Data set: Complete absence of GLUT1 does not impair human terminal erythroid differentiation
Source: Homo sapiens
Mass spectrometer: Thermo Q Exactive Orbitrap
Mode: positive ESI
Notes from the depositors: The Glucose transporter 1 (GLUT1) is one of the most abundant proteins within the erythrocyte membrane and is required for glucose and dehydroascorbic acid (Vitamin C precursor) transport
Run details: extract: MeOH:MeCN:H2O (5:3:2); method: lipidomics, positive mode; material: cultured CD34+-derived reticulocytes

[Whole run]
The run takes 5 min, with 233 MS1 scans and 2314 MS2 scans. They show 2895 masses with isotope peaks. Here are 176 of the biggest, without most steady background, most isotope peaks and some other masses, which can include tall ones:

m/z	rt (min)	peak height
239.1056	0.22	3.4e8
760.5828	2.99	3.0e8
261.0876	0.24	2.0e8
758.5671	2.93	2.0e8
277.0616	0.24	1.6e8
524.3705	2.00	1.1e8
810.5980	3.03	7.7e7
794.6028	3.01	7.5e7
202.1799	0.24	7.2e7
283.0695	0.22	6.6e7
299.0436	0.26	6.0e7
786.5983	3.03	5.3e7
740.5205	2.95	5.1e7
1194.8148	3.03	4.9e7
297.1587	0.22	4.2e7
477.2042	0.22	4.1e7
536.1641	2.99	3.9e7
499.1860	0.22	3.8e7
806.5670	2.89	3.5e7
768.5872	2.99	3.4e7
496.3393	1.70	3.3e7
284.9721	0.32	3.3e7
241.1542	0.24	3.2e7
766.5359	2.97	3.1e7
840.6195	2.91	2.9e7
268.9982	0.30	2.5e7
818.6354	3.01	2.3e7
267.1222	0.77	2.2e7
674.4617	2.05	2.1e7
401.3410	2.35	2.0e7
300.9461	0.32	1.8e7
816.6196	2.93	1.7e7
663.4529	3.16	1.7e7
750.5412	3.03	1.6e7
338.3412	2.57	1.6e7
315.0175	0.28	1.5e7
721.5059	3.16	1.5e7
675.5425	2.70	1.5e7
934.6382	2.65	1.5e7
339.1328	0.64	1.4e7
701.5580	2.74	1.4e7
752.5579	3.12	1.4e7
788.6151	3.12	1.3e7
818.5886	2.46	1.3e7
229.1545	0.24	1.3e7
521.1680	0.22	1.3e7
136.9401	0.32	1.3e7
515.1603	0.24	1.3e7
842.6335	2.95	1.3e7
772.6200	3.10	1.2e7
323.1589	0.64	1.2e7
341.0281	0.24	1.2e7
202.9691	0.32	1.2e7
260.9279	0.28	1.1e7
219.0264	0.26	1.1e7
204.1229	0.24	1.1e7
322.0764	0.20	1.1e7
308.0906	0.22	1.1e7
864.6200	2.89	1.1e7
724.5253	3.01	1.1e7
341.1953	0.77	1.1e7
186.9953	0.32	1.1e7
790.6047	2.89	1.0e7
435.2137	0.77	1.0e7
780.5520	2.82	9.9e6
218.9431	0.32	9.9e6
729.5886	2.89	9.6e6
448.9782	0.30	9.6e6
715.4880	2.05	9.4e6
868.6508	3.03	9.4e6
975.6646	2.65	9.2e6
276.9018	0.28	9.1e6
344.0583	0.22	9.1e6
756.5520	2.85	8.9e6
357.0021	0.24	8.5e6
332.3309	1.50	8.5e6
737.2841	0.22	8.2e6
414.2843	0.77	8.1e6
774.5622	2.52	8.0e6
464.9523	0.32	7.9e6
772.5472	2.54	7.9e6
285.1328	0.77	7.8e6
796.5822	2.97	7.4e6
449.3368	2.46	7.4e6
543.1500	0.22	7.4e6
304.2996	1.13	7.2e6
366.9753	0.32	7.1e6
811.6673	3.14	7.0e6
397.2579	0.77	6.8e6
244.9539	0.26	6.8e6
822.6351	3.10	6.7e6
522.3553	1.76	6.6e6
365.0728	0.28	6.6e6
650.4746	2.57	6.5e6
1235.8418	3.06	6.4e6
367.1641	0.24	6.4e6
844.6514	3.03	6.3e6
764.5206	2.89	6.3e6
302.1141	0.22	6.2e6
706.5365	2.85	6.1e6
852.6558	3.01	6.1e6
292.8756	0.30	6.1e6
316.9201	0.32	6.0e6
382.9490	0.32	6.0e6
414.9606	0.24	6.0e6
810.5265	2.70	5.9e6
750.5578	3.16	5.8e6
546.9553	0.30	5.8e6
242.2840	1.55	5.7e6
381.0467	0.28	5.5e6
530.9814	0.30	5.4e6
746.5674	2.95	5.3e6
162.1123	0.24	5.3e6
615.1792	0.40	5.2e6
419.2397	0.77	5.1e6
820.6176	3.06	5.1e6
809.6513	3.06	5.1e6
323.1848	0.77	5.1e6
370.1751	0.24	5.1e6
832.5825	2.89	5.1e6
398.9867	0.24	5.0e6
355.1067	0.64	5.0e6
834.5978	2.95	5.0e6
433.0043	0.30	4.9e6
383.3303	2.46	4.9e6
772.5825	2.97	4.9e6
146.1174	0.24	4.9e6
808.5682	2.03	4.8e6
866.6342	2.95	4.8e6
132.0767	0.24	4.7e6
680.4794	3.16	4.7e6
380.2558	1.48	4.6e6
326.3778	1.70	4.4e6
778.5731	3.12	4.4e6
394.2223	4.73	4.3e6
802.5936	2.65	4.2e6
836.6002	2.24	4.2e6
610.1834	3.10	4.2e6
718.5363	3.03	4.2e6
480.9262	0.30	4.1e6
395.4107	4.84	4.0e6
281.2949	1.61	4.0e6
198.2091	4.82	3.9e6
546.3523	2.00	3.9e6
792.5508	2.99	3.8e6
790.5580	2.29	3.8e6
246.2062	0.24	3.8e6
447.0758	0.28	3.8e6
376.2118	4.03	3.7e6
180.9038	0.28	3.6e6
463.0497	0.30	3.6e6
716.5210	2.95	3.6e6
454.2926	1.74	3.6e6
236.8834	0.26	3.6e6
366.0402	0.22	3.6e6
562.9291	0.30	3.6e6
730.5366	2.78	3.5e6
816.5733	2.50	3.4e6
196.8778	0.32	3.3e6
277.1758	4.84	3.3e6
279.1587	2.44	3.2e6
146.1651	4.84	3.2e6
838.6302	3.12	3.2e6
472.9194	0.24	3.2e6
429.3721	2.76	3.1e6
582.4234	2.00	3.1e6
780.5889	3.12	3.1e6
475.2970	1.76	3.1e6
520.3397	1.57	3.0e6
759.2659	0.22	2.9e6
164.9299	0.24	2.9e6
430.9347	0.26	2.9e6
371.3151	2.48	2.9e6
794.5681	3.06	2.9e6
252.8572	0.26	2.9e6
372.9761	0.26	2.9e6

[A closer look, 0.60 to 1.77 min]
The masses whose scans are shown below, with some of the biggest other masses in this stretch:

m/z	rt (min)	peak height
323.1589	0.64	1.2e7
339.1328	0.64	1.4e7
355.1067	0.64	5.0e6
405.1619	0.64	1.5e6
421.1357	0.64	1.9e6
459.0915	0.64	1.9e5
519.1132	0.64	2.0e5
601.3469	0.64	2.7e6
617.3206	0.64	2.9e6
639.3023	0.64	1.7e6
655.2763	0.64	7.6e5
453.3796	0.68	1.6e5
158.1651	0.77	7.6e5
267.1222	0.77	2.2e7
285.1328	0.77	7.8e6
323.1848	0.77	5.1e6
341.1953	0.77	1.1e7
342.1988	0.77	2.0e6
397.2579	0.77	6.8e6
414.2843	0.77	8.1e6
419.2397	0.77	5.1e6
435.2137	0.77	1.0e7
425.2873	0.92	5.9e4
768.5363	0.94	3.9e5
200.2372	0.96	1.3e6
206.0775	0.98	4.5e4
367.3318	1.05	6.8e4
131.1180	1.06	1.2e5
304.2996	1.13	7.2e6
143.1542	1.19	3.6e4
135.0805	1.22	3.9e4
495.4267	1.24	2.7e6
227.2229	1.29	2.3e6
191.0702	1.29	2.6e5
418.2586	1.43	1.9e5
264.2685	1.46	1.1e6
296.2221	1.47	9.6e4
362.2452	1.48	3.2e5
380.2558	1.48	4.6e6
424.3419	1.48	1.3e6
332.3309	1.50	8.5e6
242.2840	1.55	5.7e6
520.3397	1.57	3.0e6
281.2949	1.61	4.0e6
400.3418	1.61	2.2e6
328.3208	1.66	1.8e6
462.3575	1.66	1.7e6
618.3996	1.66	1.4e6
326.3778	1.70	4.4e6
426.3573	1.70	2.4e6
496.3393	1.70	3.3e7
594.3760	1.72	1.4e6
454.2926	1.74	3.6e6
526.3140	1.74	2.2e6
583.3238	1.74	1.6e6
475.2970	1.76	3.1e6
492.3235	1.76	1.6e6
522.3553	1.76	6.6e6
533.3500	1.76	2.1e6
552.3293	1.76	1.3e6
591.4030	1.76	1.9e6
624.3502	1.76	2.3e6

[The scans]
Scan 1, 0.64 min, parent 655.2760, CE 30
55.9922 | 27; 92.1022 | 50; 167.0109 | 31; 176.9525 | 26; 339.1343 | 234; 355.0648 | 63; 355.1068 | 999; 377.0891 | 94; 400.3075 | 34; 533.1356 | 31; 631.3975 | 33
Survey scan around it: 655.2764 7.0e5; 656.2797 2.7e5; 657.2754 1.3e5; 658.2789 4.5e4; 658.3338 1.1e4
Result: Formula candidates: C31H44N4NaO8S+ 0.08.

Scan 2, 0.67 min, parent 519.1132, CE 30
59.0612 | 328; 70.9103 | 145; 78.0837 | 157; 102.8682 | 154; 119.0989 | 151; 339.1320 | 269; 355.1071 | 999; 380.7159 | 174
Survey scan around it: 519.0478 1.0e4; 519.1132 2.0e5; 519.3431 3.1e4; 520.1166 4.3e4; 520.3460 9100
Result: Formula candidates: C16H29N2O13P2+ 0.09.

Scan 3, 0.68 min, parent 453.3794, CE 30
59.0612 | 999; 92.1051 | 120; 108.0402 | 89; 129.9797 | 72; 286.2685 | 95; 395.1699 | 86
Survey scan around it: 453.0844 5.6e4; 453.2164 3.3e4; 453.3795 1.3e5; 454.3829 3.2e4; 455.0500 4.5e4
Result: Formula candidates: C25H49N4O3+ 0.09.

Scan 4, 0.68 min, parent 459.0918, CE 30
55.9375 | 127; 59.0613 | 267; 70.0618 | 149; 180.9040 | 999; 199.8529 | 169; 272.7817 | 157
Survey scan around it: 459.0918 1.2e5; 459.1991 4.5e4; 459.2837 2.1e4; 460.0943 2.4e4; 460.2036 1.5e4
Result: Reads as inorganic or metal-containing ion.

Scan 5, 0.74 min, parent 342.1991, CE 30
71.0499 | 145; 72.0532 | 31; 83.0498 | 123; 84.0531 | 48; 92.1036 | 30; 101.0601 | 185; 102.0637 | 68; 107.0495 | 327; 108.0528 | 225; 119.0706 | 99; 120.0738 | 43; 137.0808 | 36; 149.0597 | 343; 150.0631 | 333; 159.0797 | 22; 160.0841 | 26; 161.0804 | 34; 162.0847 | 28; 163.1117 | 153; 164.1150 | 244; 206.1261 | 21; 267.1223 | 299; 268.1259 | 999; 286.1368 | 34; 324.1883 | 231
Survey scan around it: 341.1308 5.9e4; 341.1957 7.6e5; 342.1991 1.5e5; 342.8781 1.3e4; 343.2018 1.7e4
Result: Ion formula C18H29O6+; adduct and structure open. What was isolated is the M+1 isotope of that ion.

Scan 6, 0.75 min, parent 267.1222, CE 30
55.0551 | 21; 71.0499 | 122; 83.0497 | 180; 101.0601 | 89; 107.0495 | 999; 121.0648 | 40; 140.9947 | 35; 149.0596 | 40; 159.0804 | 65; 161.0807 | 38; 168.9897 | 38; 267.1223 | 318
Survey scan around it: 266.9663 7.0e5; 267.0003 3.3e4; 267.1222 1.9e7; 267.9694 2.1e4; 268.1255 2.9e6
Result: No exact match. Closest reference: Phomopsolid B, CC=C(C)C(=O)OC1C=CC(=O)OC1C=CC(O)C(C)O ([M+H-H2O]+ 279.1227), shifted by -12.0000 (-C). That gives C14H19O5+. Treat the relationship as a lead only.
Peak formulas, by exact mass: 267.1223: C14H19O5+ (precursor); 149.0596: C9H9O2+ (C5H10O3 lost); 121.0648: C8H9O+ (C6H10O4 lost); 107.0495: C7H7O+ (C7H12O4 lost); 101.0601: C5H9O2+ (C9H10O3 lost); 83.0497: C5H7O+ (C9H12O4 lost); 71.0499: C4H7O+ (C10H12O4 lost); 55.0551: C4H7+

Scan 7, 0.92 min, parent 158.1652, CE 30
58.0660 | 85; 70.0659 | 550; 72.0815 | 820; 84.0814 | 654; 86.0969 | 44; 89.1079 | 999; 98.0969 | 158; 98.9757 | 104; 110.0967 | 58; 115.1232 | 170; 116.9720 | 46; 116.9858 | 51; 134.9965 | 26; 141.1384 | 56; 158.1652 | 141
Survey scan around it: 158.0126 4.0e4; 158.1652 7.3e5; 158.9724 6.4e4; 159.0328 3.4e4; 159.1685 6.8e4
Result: Ion C8H20N3+, likely [M+H]+ of C8H19N3; structure open. Class: Organonitrogen compounds.
Peak formulas, by exact mass: 158.1652: C8H20N3+ (precursor); 141.1384: C8H17N2+ (NH3 lost); 115.1232: C6H15N2+ (C2H5N lost); 98.0969: C6H12N+ (C2H8N2 lost); 89.1079: C4H13N2+ (C4H7N lost); 86.0969: C5H12N+ (C3H8N2 lost); 84.0814: C5H10N+ (C3H10N2 lost); 72.0815: C4H10N+ (C4H10N2 lost); 70.0659: C4H8N+ (C4H12N2 lost); 58.0660: C3H8N+ (C5H12N2 lost)
Possible structures for C8H19N3 [M+H]+ (probability): NCC=CCNCCCCN (in silico): 0.15; CNCCCNCC=CCN (in silico): 0.03; not listed: 0.82

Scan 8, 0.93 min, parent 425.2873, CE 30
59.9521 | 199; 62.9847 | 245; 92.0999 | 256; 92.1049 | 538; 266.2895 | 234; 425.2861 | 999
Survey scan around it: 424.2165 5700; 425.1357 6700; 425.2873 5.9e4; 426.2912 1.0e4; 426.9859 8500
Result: Best ion formula, uncertain: C22H42NaO6+. This ion alone may not settle the call.

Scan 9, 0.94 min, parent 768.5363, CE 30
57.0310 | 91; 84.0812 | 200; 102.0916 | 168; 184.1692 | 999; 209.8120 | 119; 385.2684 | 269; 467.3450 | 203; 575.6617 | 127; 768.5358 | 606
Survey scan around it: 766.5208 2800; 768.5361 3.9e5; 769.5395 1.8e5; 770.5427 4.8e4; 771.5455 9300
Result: Not annotated.

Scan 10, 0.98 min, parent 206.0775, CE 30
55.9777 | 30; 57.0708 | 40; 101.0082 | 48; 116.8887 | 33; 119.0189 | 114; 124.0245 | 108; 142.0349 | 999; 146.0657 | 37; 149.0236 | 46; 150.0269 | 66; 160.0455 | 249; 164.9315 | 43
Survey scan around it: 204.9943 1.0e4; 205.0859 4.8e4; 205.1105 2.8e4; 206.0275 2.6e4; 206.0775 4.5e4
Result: Reads as magnesium adduct ion (MgC8H12N3O2+). The spectrum may be mixed.

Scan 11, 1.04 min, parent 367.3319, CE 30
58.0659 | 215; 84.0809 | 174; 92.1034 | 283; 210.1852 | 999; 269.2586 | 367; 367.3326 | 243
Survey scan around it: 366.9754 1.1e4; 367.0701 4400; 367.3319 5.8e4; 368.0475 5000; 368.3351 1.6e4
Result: Best ion formula, uncertain: C22H43N2O2+.
Peak formulas, by exact mass: 367.3326: C22H43N2O2+ (precursor); 269.2586: C16H33N2O+ (C6H10O lost); 210.1852: C13H24NO+ (C9H19NO lost); 84.0809: C5H10N+; 58.0659: C3H8N+

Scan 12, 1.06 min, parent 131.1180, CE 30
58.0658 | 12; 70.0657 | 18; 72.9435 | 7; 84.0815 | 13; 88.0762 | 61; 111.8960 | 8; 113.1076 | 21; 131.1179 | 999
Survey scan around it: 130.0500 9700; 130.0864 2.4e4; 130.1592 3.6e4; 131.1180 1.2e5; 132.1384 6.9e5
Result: [M+H]+ of C6H14N2O; probably 1-Piperazineethanol, OCCN1CCNCC1 or a near isomer. Class: Diazinanes.
Peak formulas, by exact mass: 131.1179: C6H15N2O+ (precursor); 113.1076: C6H13N2+ (H2O lost); 88.0762: C4H10NO+ (C2H5N lost); 84.0815: C5H10N+ (CH5NO lost); 70.0657: C4H8N+ (C2H7NO lost); 58.0658: C3H8N+ (C3H7NO lost)
Possible structures for C6H14N2O [M+H]+ (probability): 1-Piperazineethanol, OCCN1CCNCC1: 0.43; not listed: 0.57

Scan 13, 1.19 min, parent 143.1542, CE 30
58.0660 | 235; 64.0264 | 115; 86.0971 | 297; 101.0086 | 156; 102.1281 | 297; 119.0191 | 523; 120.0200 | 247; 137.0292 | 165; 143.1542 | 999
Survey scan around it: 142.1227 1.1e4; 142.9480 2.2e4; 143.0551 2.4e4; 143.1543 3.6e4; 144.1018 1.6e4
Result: Best ion formula, uncertain: C8H19N2+. The spectrum may be mixed.

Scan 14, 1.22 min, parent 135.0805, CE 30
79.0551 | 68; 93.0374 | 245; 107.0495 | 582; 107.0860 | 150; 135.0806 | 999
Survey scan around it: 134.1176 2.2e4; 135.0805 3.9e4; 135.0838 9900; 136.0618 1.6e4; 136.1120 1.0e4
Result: Ion formula C9H11O+; adduct and structure open.
Peak formulas, by exact mass: 135.0806: C9H11O+ (precursor); 107.0860: C8H11+ (CO lost); 107.0495: C7H7O+ (C2H4 lost); 79.0551: C6H7+ (C3H4O lost)
Possible structures for C9H10O [M+H]+ (probability): Chavicol, C=CCc1ccc(O)cc1: 0.04; 6-prop-1-enylcyclohexa-2,4-dien-1-one, CC=CC1C=CC=CC1=O: 0.04; Chromane, c1ccc2c(c1)CCCO2: 0.04; not listed: 0.88

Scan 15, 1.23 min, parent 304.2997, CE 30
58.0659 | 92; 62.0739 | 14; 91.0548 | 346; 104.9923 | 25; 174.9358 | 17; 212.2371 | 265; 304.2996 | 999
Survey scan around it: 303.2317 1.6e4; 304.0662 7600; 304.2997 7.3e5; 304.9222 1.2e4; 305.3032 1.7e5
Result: [M]+ of C21H38N: Benzododecinium, CCCCCCCCCCCC[N+](C)(C)Cc1ccccc1, or an isomer much like it.
Peak formulas, by exact mass: 304.2996: C21H38N+ (precursor); 212.2371: C14H30N+ (C7H8 lost); 91.0548: C7H7+; 58.0659: C3H8N+

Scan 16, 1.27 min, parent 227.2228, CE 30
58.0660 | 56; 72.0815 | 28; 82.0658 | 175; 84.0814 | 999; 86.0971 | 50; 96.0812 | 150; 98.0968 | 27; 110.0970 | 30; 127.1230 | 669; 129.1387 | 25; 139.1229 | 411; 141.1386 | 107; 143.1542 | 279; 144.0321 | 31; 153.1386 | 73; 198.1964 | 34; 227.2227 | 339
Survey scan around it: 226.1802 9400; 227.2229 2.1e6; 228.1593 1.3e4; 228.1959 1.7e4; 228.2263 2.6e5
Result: Ion C12H27N4+, likely [M+H]+ of C12H26N4; structure open.
Peak formulas, by exact mass: 227.2227: C12H27N4+ (precursor); 153.1386: C9H17N2+ (C3H10N2 lost); 143.1542: C8H19N2+ (C4H8N2 lost); 141.1386: C8H17N2+ (C4H10N2 lost); 139.1229: C8H15N2+ (C4H12N2 lost); 127.1230: C7H15N2+ (C5H12N2 lost); 96.0812: C6H10N+ (C6H17N3 lost); 86.0971: C5H12N+ (C7H15N3 lost); 84.0814: C5H10N+ (C7H17N3 lost); 82.0658: C5H8N+ (C7H19N3 lost); 58.0660: C3H8N+ (C9H19N3 lost)
Possible structures for C12H26N4 [M+H]+ (probability): 1,5,9,13-tetrazacyclohexadec-13-ene, C1=NCCCNCCCNCCCNCC1: 0.28; 2-[4-(1,3-diazinan-2-yl)butyl]-1,3-diazinane, C1CNC(CCCCC2NCCCN2)NC1: 0.06; 1,4,8,11-tetrazabicyclo[6.6.2]hexadecane, C1CNCCN2CCCNCCN(C1)CC2: 0.05; 1-[4-(1,3-diazinan-2-yl)butyl]-1,3-diazinane, C1CNC(CCCCN2CCCNC2)NC1: 0.03; not listed: 0.58

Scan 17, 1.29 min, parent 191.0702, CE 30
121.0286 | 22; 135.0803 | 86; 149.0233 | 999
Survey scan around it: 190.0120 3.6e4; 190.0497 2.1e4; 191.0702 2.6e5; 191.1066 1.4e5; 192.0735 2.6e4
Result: Ion formula C11H11O3+; adduct and structure open.
Peak formulas, by exact mass: 149.0233: C8H5O3+ (C3H6 lost); 135.0803: C9H11O+ (C2O2 lost)

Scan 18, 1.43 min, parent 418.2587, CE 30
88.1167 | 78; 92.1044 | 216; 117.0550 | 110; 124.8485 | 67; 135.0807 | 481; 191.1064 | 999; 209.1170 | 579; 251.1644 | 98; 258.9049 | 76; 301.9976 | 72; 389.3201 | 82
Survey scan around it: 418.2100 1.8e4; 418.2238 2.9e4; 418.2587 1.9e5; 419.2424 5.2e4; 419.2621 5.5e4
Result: Ion C24H36NO5+, likely [M+NH4]+ of C24H32O5; structure open.
Peak formulas, by exact mass: 251.1644: C15H23O3+ (C9H13NO2 lost); 209.1170: C12H17O3+; 191.1064: C12H15O2+; 135.0807: C9H11O+; 117.0550: C5H9O3+
Possible structures for C24H32O5 [M+NH4]+ (probability): CCCOCC(O)COc1ccc(C(C)(C)c2ccc(OCC3CO3)cc2)cc1: 0.27; CC(C)OCC(O)COc1ccc(C(C)(C)c2ccc(OCC3CO3)cc2)cc1 (in silico): 0.16; not listed: 0.57

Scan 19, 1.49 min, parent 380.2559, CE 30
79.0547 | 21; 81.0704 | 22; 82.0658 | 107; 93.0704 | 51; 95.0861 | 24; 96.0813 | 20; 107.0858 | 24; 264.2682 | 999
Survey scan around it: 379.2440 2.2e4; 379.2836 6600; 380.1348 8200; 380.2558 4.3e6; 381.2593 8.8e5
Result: [M+H]+ of SPBP 18:1;O2, C18H38NO5P; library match, given at the level the spectrum supports. The places of the oxygens and of any double bond are not determined. Class: sphingoid base phosphate.
Peak formulas, by exact mass: 107.0858: C8H11+; 96.0813: C6H10N+; 95.0861: C7H11+; 93.0704: C7H9+; 82.0658: C5H8N+; 81.0704: C6H9+; 79.0547: C6H7+

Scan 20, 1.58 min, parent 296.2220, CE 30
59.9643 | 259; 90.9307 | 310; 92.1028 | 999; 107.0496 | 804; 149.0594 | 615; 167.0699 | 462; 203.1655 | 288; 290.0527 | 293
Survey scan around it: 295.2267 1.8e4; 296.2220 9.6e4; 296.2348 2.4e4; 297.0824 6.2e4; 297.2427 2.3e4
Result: Best ion formula, uncertain: C17H30NO3+.
Peak formulas, by exact mass: 203.1655: C11H23O3+ (C6H7N lost); 167.0699: C9H11O3+ (C8H19N lost); 149.0594: C9H9O2+; 107.0496: C7H7O+ (C10H23NO2 lost)

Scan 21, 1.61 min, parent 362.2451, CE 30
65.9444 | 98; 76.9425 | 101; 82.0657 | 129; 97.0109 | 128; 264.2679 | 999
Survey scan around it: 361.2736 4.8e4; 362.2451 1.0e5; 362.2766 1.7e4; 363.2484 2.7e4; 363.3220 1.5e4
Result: Ion formula C18H37NO4P+; adduct and structure open.

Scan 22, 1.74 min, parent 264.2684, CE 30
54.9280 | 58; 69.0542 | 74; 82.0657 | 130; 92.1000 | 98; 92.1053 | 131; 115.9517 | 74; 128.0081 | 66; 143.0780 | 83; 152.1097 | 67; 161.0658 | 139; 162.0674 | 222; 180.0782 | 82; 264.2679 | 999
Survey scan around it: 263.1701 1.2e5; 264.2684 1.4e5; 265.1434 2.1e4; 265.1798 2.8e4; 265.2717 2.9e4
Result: Ion formula C18H34N+; adduct and structure open. A better scan would help confirm this.

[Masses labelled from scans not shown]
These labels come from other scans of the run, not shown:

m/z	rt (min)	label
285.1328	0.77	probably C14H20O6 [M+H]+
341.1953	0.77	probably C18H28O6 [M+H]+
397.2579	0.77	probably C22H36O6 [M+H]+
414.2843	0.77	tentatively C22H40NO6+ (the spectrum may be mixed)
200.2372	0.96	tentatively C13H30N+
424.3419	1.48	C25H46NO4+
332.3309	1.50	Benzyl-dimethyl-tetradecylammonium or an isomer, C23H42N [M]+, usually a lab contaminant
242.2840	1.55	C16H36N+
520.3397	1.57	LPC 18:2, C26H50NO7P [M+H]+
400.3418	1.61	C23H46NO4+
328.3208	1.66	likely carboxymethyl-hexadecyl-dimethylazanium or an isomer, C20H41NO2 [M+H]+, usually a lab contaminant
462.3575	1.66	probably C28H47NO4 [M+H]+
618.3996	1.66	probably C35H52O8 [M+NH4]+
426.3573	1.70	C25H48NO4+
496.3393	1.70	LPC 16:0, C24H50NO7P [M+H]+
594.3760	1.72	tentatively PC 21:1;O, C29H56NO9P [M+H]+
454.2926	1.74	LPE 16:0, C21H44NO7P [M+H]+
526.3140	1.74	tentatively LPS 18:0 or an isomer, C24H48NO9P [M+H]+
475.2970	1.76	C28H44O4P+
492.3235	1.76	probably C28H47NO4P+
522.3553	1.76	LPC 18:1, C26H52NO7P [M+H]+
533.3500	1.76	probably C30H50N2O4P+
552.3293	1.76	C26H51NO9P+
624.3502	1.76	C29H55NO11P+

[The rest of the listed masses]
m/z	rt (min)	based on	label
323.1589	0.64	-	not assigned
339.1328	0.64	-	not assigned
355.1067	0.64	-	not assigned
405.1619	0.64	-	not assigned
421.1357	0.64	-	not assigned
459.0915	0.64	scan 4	probably an inorganic or metal-containing ion
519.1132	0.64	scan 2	not assigned
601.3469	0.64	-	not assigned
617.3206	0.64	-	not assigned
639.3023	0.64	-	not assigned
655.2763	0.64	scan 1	not assigned
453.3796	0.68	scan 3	not assigned
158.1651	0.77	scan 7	probably C8H19N3 [M+H]+
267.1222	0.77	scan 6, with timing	probably [M+H-H2O]+ of the molecule that gives 285.1328 (C14H20O6)
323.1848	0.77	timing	probably [M+H-H2O]+ of the molecule that gives 341.1953 (C18H28O6)
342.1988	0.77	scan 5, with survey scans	probably an isotope peak of 341.1953
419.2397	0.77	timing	probably [M+Na]+ of the molecule that gives 397.2579 (C22H36O6)
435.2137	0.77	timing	probably [M+K]+ of the molecule that gives 397.2579 (C22H36O6)
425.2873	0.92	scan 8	tentatively C22H42NaO6+
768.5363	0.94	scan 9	not assigned
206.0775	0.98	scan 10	probably a magnesium adduct ion
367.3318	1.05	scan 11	tentatively C22H43N2O2+
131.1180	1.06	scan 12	likely 1-Piperazineethanol or an isomer, C6H14N2O [M+H]+, usually a lab contaminant
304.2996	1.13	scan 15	Benzododecinium or an isomer, C21H38N [M]+, usually a lab contaminant
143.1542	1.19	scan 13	tentatively C8H19N2+ (the spectrum may be mixed)
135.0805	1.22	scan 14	C9H11O+
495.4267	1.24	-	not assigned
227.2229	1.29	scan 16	probably C12H26N4 [M+H]+
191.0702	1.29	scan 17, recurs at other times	C11H11O3+ (perhaps background, or a peak's tail)
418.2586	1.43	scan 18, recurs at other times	probably C24H32O5 [M+NH4]+ (perhaps background, or a peak's tail)
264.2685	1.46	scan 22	probably C18H34N+
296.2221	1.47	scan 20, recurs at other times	tentatively C17H30NO3+ (perhaps background, or a peak's tail)
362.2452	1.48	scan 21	probably C18H37NO4P+
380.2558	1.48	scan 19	putatively SPBP 18:1;O2, C18H38NO5P [M+H]+
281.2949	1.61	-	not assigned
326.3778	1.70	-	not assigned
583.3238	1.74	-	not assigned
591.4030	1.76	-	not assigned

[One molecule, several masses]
- At 0.77 min, 2 masses probably come from one molecule, C18H28O6: 341.1953 [M+H]+ and 323.1848 [M+H-H2O]+.
- At 0.77 min, 2 masses probably come from one molecule, C14H20O6: 285.1328 [M+H]+ and 267.1222 [M+H-H2O]+.
- At 0.77 min, 3 masses probably come from one molecule, C22H36O6: 397.2579 [M+H]+, 419.2397 [M+Na]+ and 435.2137 [M+K]+.